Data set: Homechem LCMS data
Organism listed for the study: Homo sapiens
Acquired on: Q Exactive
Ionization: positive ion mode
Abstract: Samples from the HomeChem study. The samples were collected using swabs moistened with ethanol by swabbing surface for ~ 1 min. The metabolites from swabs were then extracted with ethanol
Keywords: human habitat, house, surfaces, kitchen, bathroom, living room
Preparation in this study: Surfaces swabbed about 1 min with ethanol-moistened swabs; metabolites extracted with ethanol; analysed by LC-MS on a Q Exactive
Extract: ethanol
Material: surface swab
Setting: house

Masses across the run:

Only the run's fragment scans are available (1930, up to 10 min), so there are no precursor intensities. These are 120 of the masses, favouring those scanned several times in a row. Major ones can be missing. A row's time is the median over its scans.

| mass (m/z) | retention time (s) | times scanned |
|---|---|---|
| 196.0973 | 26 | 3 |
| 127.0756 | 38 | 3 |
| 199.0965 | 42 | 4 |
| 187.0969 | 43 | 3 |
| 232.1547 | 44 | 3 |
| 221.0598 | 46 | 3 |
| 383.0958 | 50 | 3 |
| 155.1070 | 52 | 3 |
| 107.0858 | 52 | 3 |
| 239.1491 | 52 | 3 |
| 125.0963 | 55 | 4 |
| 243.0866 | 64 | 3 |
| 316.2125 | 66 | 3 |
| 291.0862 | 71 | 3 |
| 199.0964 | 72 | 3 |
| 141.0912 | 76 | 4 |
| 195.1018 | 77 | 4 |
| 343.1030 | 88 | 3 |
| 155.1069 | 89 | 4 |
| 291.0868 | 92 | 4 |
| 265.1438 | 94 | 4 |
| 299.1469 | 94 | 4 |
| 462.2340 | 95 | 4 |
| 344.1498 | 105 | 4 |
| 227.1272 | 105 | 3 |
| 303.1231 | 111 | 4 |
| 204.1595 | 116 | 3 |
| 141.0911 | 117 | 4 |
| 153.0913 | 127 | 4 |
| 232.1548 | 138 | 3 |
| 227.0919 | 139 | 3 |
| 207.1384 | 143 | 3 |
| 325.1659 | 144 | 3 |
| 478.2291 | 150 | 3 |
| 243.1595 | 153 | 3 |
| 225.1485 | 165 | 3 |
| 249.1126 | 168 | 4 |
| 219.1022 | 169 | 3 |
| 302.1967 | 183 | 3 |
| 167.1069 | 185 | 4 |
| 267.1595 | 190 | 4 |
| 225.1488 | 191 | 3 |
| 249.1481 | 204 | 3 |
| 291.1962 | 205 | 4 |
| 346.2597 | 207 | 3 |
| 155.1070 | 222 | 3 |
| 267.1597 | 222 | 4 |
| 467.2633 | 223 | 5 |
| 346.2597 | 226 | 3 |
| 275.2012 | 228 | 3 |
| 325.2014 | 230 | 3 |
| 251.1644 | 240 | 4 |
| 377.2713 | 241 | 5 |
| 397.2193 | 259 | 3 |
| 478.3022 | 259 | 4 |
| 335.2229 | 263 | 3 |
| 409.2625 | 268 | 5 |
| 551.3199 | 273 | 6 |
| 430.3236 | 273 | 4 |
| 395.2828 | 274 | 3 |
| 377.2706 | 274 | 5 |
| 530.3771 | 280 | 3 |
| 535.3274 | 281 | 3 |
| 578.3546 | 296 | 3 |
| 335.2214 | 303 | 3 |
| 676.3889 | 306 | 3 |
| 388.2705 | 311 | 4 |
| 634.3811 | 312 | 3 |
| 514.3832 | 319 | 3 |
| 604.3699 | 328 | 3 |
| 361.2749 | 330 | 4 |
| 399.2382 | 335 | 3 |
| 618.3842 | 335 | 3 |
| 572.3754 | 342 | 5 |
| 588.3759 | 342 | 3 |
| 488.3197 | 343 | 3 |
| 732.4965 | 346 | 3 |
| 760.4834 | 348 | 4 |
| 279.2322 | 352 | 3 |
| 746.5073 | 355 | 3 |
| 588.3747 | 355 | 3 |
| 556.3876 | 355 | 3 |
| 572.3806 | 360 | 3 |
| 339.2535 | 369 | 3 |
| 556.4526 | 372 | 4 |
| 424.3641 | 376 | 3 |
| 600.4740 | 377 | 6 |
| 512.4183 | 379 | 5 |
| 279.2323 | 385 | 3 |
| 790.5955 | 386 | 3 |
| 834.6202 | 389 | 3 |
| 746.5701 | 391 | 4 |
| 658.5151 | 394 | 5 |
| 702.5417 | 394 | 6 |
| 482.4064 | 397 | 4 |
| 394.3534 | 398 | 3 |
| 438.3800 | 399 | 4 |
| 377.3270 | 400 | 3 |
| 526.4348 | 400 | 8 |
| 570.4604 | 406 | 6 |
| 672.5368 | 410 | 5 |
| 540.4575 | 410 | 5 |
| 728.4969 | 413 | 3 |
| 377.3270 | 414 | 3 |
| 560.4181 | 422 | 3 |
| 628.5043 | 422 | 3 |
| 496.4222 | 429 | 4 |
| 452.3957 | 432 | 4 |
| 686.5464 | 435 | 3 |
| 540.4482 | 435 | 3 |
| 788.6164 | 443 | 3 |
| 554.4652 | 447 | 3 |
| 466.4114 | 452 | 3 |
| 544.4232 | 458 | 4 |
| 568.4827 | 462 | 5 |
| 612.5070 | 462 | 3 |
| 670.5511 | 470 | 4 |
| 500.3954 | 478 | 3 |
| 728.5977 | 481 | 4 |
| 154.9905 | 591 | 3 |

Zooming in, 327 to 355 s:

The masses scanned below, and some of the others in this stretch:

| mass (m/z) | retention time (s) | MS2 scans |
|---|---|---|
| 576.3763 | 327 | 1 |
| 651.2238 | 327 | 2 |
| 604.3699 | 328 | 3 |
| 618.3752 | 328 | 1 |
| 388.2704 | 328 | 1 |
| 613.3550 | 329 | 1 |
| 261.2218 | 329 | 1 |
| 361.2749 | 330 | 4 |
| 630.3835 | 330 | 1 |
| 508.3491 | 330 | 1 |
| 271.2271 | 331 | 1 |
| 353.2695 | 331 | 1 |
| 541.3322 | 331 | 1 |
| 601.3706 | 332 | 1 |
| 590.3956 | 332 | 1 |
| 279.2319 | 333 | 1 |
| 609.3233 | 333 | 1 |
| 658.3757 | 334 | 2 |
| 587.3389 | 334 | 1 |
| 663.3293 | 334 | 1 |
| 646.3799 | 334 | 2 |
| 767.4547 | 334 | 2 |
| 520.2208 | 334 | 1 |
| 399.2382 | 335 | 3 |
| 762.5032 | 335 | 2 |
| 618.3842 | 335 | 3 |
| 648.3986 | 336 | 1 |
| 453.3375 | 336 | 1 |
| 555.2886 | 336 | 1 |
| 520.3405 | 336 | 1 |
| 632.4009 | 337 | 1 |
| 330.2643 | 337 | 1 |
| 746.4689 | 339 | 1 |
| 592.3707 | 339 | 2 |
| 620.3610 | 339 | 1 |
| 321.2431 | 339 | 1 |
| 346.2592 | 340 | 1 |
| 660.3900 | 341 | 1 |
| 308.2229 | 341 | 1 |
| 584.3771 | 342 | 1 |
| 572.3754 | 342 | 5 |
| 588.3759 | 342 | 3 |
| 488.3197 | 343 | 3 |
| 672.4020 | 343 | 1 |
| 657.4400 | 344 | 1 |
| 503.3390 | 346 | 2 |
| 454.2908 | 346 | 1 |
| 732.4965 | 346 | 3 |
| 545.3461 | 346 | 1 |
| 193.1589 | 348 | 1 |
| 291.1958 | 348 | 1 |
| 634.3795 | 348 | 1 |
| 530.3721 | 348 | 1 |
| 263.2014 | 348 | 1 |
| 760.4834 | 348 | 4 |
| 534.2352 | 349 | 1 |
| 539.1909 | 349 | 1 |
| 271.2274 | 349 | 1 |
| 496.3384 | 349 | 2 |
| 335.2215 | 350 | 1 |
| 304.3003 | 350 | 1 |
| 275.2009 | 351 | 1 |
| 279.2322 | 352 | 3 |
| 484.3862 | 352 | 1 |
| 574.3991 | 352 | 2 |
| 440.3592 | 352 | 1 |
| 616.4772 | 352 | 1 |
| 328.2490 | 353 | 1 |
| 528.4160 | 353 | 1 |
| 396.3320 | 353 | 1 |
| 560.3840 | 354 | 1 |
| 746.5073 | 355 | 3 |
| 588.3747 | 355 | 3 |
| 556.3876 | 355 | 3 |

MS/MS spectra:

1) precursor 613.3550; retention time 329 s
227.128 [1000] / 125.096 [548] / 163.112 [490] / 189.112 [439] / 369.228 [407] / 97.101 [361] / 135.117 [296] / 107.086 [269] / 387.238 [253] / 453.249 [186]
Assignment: Low-mass fragments fit 163.112 C11H15O+, 135.117 C10H15+, 107.086 C8H11+, 97.101 C7H13+.

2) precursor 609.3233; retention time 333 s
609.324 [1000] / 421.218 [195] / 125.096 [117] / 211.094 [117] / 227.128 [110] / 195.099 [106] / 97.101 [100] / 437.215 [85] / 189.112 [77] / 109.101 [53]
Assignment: Tentative composition C30H50NaO11+. This ion alone may not settle the call. Estimated probability 0.87.
Peak formulas, by exact mass:
97.101 = C7H13+
109.101 = C8H13+
189.112 = C9H17O4+
195.099 = C9H16NaO3+
211.094 = C9H16NaO4+
227.128 = C12H19O4+
437.215 = C21H34NaO8+
609.324 = C30H50NaO11+ precursor

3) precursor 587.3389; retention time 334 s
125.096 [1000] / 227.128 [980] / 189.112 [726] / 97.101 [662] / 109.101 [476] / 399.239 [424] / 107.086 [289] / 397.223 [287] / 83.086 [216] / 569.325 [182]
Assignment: Low-mass fragments fit 109.101 C8H13+, 107.086 C8H11+, 97.101 C7H13+, 83.086 C6H11+. Candidate ion formulas, none certain: C29H51N2O8S+ 0.09.

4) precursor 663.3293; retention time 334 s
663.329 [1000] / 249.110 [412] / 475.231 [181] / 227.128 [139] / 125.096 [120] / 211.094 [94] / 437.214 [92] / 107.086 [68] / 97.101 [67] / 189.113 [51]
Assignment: Low-mass fragments fit 107.086 C8H11+, 97.101 C7H13+.

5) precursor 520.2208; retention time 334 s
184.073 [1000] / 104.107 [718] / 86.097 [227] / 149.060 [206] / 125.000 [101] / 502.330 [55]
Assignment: Low-mass fragments fit 104.107 C5H14NO+, 86.097 C5H12N+.

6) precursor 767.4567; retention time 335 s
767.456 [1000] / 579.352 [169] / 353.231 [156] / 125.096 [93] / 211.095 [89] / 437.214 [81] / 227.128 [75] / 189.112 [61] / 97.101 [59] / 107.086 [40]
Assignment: C39H68NaO13+; most likely C39H68O13 as [M+Na]+. No structure assigned. This scan alone may not settle the call. Estimated probability 0.74.
Peak formulas, by exact mass:
97.101 = C7H13+
107.086 = C8H11+
189.112 = C9H17O4+
211.095 = C9H16NaO4+
227.128 = C12H19O4+
353.231 = C18H34NaO5+
437.214 = C21H34NaO8+
767.456 = C39H68NaO13+ precursor

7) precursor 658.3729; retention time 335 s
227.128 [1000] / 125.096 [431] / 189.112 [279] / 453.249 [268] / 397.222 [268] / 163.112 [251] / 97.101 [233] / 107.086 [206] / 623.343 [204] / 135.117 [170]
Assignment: Low-mass fragments fit 163.112 C11H15O+, 135.117 C10H15+, 107.086 C8H11+, 97.101 C7H13+.

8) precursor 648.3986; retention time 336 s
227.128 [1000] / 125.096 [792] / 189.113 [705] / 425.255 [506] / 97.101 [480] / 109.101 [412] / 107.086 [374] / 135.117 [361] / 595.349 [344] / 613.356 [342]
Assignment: Tentative composition C32H58NO12+.
Peak formulas, by exact mass:
97.101 = C7H13+
107.086 = C8H11+
109.101 = C8H13+
135.117 = C10H15+
189.113 = C9H17O4+
227.128 = C12H19O4+
425.255 = C23H37O7+
595.349 = C32H51O10+

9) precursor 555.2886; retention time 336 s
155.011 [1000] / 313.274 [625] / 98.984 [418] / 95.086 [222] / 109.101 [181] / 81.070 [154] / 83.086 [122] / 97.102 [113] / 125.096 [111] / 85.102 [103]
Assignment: Low-mass fragments fit 109.101 C8H13+, 97.102 C7H13+, 95.086 C7H11+, 85.102 C6H13+, 83.086 C6H11+, 81.070 C6H9+. Candidate ion formulas, none certain: C32H44O6P+ 0.30.

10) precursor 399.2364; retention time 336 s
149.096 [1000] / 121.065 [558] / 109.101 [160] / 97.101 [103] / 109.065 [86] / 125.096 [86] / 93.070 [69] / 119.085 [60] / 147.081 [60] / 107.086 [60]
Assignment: Low-mass fragments fit 149.096 C10H13O+, 121.065 C8H9O+, 119.085 C9H11+, 109.101 C8H13+, 109.065 C7H9O+, 107.086 C8H11+, 97.101 C7H13+, 93.070 C7H9+. Candidate ion formulas, none certain: C19H36NaO7+ 0.16; C25H35O2S+ 0.11.

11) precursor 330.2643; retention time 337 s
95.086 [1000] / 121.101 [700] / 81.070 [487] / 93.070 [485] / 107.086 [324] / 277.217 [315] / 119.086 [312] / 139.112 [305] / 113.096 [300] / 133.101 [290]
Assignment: Tentatively CCCCCC1OC1CC1OC1CCCCCCCC(=O)O or a related isomer (C18H32O4, [M+NH4]+). Estimated probability 0.51.
Peak formulas, by exact mass:
81.070 = C6H9+
93.070 = C7H9+
95.086 = C7H11+
107.086 = C8H11+
113.096 = C7H13O+
119.086 = C9H11+
139.112 = C9H15O+
277.217 = C18H29O2+
Chance of each structure for C18H32O4 [M+NH4]+:
0.41 CCCCCC1OC1CC1OC1CCCCCCCC(=O)O
0.59 none of these

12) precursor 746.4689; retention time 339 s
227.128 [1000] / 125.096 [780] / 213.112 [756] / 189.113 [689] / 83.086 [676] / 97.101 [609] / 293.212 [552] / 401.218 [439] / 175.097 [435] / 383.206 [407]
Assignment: Candidate ion formulas, none certain: C38H68NO13+ 0.52. If C38H68NO13+: assigned ions: 401.218 C20H33O8+, 383.206 C20H31O7+, 293.212 C18H29O3+, 227.128 C12H19O4+, 213.112 C11H17O4+, 189.113 C9H17O4+, 175.097 C8H15O4+, 97.101 C7H13+, 83.086 C6H11+.

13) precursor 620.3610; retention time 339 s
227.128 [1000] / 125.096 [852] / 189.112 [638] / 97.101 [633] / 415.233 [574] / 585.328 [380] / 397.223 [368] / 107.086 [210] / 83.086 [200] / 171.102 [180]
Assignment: Low-mass fragments fit 171.102 C9H15O3+, 107.086 C8H11+, 97.101 C7H13+, 83.086 C6H11+.

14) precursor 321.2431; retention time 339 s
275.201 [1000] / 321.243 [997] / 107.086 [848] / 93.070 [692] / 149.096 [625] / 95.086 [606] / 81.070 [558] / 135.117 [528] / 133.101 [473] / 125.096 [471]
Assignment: A weak lead: FA 18:4;O ethyl ester, C20H32O3, [M+H]+. Estimated probability 0.68.
Peak formulas, by exact mass:
81.070 = C6H9+
93.070 = C7H9+
95.086 = C7H11+
107.086 = C8H11+
135.117 = C10H15+
149.096 = C10H13O+
275.201 = C18H27O2+
321.243 = C20H33O3+ precursor

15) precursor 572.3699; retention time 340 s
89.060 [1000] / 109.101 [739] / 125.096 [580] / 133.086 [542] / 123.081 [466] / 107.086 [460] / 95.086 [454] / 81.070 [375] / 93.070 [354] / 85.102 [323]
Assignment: Tentative composition C28H56NNaO7P+. This spectrum alone may not be enough to confirm it. Estimated probability 0.64.
Peak formulas, by exact mass:
81.070 = C6H9+
85.102 = C6H13+
93.070 = C7H9+
95.086 = C7H11+
107.086 = C8H11+
109.101 = C8H13+

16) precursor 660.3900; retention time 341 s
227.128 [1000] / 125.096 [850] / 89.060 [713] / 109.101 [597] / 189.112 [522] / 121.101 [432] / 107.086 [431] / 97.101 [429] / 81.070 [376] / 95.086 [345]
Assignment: Low-mass fragments fit 109.101 C8H13+, 107.086 C8H11+, 97.101 C7H13+, 95.086 C7H11+, 89.060 C4H9O2+, 81.070 C6H9+.

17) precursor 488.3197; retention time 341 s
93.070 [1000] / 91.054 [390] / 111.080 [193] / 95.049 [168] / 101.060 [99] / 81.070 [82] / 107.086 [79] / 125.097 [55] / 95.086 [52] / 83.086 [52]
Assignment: Low-mass fragments fit 111.080 C7H11O+, 107.086 C8H11+, 101.060 C5H9O2+, 95.086 C7H11+, 95.049 C6H7O+, 93.070 C7H9+, 91.054 C7H7+, 83.086 C6H11+, 81.070 C6H9+. Candidate ion formulas, none certain: C29H46NO3S+ 0.29.

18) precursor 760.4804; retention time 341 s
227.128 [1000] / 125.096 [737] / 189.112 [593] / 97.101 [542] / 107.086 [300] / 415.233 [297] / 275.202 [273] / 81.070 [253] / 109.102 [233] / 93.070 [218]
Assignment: Low-mass fragments fit 109.102 C8H13+, 107.086 C8H11+, 97.101 C7H13+, 93.070 C7H9+, 81.070 C6H9+.

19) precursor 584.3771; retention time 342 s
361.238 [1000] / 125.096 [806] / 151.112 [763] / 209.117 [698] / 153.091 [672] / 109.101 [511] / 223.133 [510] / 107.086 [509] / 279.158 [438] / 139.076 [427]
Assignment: Low-mass fragments fit 151.112 C10H15O+, 139.076 C8H11O2+, 109.101 C8H13+, 107.086 C8H11+.

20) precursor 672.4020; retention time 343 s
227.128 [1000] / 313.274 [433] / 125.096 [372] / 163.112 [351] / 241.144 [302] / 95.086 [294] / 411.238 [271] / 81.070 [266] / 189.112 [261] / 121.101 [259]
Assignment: Tentative composition C40H54N3O6+. This ion alone may not settle the call. Estimated probability 0.67.
Peak formulas, by exact mass:
81.070 = C6H9+
95.086 = C7H11+
163.112 = C11H15O+
189.112 = C9H17O4+
227.128 = C12H19O4+
241.144 = C13H21O4+
313.274 = C19H37O3+
411.238 = C20H33N3O6+•

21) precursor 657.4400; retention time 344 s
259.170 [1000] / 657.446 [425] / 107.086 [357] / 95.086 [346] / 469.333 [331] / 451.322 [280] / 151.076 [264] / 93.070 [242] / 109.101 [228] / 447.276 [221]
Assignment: Low-mass fragments fit 109.101 C8H13+, 107.086 C8H11+, 95.086 C7H11+, 93.070 C7H9+.

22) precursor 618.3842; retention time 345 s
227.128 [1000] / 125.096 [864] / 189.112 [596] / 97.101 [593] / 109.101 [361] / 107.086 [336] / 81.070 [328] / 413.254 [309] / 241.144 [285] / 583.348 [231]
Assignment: Tentative composition C31H56NO11+.
Peak formulas, by exact mass:
81.070 = C6H9+
97.101 = C7H13+
107.086 = C8H11+
109.101 = C8H13+
189.112 = C9H17O4+
227.128 = C12H19O4+
241.144 = C13H21O4+
413.254 = C22H37O7+
583.348 = C31H51O10+

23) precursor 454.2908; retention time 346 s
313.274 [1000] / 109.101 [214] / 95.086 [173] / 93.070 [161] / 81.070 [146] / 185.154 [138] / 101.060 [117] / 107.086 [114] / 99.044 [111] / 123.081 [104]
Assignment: Low-mass fragments fit 109.101 C8H13+, 107.086 C8H11+, 101.060 C5H9O2+, 99.044 C5H7O2+, 95.086 C7H11+, 93.070 C7H9+, 81.070 C6H9+.

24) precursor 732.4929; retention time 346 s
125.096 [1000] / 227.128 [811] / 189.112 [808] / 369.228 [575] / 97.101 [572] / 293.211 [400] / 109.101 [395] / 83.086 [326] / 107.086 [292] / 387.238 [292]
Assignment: Low-mass fragments fit 109.101 C8H13+, 107.086 C8H11+, 97.101 C7H13+, 83.086 C6H11+.

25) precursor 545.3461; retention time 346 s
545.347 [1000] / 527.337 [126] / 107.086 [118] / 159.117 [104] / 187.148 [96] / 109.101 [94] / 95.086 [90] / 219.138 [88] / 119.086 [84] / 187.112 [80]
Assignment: C30H50NaO7+; most likely C30H50O7 as [M+Na]+. No structure assigned. Estimated probability 0.92.
Peak formulas, by exact mass:
95.086 = C7H11+
107.086 = C8H11+
109.101 = C8H13+
119.086 = C9H11+
159.117 = C12H15+
187.112 = C13H15O+
187.148 = C14H19+
219.138 = C14H19O2+
545.347 = C30H50NaO7+ precursor

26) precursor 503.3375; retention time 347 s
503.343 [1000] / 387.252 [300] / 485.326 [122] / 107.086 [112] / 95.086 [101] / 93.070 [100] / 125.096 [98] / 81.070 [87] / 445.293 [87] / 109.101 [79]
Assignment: Mass differences fit H2O to 485.326. Low-mass fragments fit 109.101 C8H13+, 107.086 C8H11+, 95.086 C7H11+, 93.070 C7H9+, 81.070 C6H9+.

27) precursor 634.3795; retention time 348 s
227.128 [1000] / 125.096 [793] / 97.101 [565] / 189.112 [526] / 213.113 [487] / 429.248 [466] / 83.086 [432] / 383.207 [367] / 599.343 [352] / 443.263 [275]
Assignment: C31H56NO12+; most likely C31H52O12 as [M+NH4]+. No structure assigned. Estimated probability 0.88.
Peak formulas, by exact mass:
83.086 = C6H11+
97.101 = C7H13+
189.112 = C9H17O4+
213.113 = C11H17O4+
227.128 = C12H19O4+
383.207 = C20H31O7+
429.248 = C22H37O8+
443.263 = C23H39O8+
599.343 = C31H51O11+

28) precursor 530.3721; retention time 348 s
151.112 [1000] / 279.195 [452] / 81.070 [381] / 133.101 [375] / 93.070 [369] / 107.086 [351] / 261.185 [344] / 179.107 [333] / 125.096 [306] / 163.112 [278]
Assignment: Low-mass fragments fit 163.112 C11H15O+, 151.112 C10H15O+, 107.086 C8H11+, 93.070 C7H9+, 81.070 C6H9+. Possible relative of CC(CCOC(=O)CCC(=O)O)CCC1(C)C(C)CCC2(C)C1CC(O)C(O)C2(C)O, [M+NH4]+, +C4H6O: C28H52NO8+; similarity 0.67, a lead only.

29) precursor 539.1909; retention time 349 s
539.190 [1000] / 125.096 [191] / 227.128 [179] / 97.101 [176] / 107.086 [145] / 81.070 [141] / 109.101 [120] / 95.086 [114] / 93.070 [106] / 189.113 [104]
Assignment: C27H32NaO10+; most likely C27H32O10 as [M+Na]+. No structure assigned. Estimated probability 0.84. Likely class: Benzene and substituted derivatives. This ion alone may not settle the call.
Peak formulas, by exact mass:
81.070 = C6H9+
93.070 = C7H9+
95.086 = C7H11+
97.101 = C7H13+
107.086 = C8H11+
109.101 = C8H13+
189.113 = C9H17O4+
227.128 = C12H19O4+
539.190 = C27H32NaO10+ precursor

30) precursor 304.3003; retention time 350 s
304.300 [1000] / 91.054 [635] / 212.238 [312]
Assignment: [M]+ of C21H38N: Benzododecinium, CCCCCCCCCCCC[N+](C)(C)Cc1ccccc1, or an isomer much like it. Estimated probability 0.97. Likely class: Benzene and substituted derivatives.
Peak formulas, by exact mass:
91.054 = C7H7+
212.238 = C14H30N+
304.300 = C21H38N+ precursor

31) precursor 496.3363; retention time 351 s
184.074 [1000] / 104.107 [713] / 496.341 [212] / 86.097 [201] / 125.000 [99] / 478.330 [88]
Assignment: Low-mass fragments fit 104.107 C5H14NO+, 86.097 C5H12N+.

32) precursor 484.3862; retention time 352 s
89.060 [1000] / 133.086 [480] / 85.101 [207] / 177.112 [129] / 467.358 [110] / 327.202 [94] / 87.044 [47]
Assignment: Tentatively CCCCCCCCCCOCCOCCOCCOCCOCCOCCOCCO or a related isomer (C24H50O8, [M+NH4]+). Estimated probability 0.50.
Peak formulas, by exact mass:
85.101 = C6H13+
87.044 = C4H7O2+
89.060 = C4H9O2+
177.112 = C8H17O4+
327.202 = C14H31O8+
467.358 = C24H51O8+

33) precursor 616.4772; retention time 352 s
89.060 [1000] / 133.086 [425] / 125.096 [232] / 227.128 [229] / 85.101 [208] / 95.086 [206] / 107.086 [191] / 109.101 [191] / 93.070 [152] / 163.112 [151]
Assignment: Low-mass fragments fit 163.112 C11H15O+, 109.101 C8H13+, 107.086 C8H11+, 95.086 C7H11+, 93.070 C7H9+, 89.060 C4H9O2+, 85.101 C6H13+.

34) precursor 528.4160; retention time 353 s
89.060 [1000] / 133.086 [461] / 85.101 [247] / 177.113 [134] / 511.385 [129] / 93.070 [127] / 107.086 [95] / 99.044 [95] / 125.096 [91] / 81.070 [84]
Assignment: Low-mass fragments fit 107.086 C8H11+, 99.044 C5H7O2+, 93.070 C7H9+, 89.060 C4H9O2+, 85.101 C6H13+, 81.070 C6H9+.

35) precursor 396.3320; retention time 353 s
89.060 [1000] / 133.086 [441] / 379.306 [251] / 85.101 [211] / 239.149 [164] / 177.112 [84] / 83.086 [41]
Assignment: Tentatively 2-[2-[2-[2-(2-decoxyethoxy)ethoxy]ethoxy]ethoxy]ethanol, CCCCCCCCCCOCCOCCOCCOCCOCCO or a related isomer (C20H42O6, [M+NH4]+). Estimated probability 0.51. Likely class: Organooxygen compounds.
Peak formulas, by exact mass:
83.086 = C6H11+
85.101 = C6H13+
89.060 = C4H9O2+
177.112 = C8H17O4+
239.149 = C10H23O6+
379.306 = C20H43O6+

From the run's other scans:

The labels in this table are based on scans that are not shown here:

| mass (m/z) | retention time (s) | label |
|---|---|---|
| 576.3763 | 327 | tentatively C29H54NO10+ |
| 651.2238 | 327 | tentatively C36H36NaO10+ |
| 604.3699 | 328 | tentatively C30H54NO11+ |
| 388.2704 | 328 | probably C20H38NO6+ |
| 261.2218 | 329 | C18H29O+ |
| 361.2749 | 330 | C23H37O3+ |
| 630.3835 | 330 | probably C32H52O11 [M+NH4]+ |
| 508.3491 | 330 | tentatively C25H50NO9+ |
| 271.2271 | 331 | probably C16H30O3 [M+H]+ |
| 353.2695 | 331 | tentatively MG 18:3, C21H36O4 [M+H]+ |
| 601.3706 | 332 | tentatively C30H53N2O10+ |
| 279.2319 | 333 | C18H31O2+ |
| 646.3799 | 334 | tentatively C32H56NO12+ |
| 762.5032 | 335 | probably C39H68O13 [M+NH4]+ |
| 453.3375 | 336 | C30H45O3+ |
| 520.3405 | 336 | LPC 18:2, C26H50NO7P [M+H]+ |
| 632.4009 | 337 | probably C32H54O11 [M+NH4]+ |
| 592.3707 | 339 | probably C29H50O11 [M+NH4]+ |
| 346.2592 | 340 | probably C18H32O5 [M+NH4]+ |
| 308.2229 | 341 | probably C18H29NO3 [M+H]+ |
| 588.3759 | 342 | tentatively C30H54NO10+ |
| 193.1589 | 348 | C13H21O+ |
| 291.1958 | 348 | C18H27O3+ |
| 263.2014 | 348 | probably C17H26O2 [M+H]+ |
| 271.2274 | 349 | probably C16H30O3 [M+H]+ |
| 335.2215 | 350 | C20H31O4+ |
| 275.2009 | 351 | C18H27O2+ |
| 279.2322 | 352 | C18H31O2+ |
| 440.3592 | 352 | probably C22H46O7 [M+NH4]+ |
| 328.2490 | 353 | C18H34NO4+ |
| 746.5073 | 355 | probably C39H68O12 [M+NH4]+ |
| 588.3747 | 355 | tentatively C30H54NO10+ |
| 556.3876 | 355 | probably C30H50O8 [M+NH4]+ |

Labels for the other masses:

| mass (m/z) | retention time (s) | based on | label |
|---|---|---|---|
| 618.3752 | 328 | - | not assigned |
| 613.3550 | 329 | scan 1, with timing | probably [M+H]+ of the molecule that gives 630.3835 (C32H52O11) |
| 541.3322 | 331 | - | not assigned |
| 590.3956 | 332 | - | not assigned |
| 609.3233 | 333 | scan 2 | tentatively C30H50NaO11+ |
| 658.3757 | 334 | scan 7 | not assigned |
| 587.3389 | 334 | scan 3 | not assigned |
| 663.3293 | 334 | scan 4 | not assigned |
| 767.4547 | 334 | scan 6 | probably C39H68O13 [M+Na]+ |
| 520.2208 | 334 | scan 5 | not assigned |
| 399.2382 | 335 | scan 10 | not assigned |
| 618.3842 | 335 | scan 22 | tentatively C31H56NO11+ |
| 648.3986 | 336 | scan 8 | tentatively C32H58NO12+ |
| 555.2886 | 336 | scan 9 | not assigned |
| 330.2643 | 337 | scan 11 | tentatively CCCCCC1OC1CC1OC1CCCCCCCC(=O)O or an isomer, C18H32O4 [M+NH4]+ |
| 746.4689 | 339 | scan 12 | not assigned |
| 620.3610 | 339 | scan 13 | not assigned |
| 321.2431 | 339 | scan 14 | tentatively FA 18:4;O ethyl ester, C20H32O3 [M+H]+ |
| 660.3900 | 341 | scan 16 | not assigned |
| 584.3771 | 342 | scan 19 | not assigned |
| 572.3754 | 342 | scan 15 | tentatively C28H56NNaO7P+ |
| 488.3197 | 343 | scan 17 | not assigned |
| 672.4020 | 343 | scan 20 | tentatively C40H54N3O6+ |
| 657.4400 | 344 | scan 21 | not assigned |
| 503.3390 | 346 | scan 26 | not assigned |
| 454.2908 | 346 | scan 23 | not assigned |
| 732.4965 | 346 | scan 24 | not assigned |
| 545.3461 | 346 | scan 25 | probably C30H50O7 [M+Na]+ |
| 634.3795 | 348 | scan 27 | probably C31H52O12 [M+NH4]+ |
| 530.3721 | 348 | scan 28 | not assigned |
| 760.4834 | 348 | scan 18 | not assigned |
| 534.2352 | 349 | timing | probably [M+NH4]+ of the molecule that gives 539.1909 (C27H32O10) |
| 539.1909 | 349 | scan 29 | probably C27H32O10 [M+Na]+ |
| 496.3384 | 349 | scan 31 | not assigned |
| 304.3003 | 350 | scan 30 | Benzododecinium or an isomer, C21H38N [M]+, usually a lab contaminant |
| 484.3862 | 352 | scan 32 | tentatively CCCCCCCCCCOCCOCCOCCOCCOCCOCCOCCO or an isomer, C24H50O8 [M+NH4]+, usually a lab contaminant |
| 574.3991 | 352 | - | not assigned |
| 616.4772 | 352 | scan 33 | not assigned |
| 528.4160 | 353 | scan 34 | not assigned |
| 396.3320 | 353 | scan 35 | tentatively 2-[2-[2-[2-(2-decoxyethoxy)ethoxy]ethoxy]ethoxy]ethanol or an isomer, C20H42O6 [M+NH4]+, usually a lab contaminant |
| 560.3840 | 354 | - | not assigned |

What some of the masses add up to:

- At 330 s, 2 masses probably come from one molecule, C32H52O11: 630.3835 [M+NH4]+ and 613.3550 [M+H]+.
- At 349 s, 2 masses probably come from one molecule, C27H32O10: 539.1909 [M+Na]+ and 534.2352 [M+NH4]+.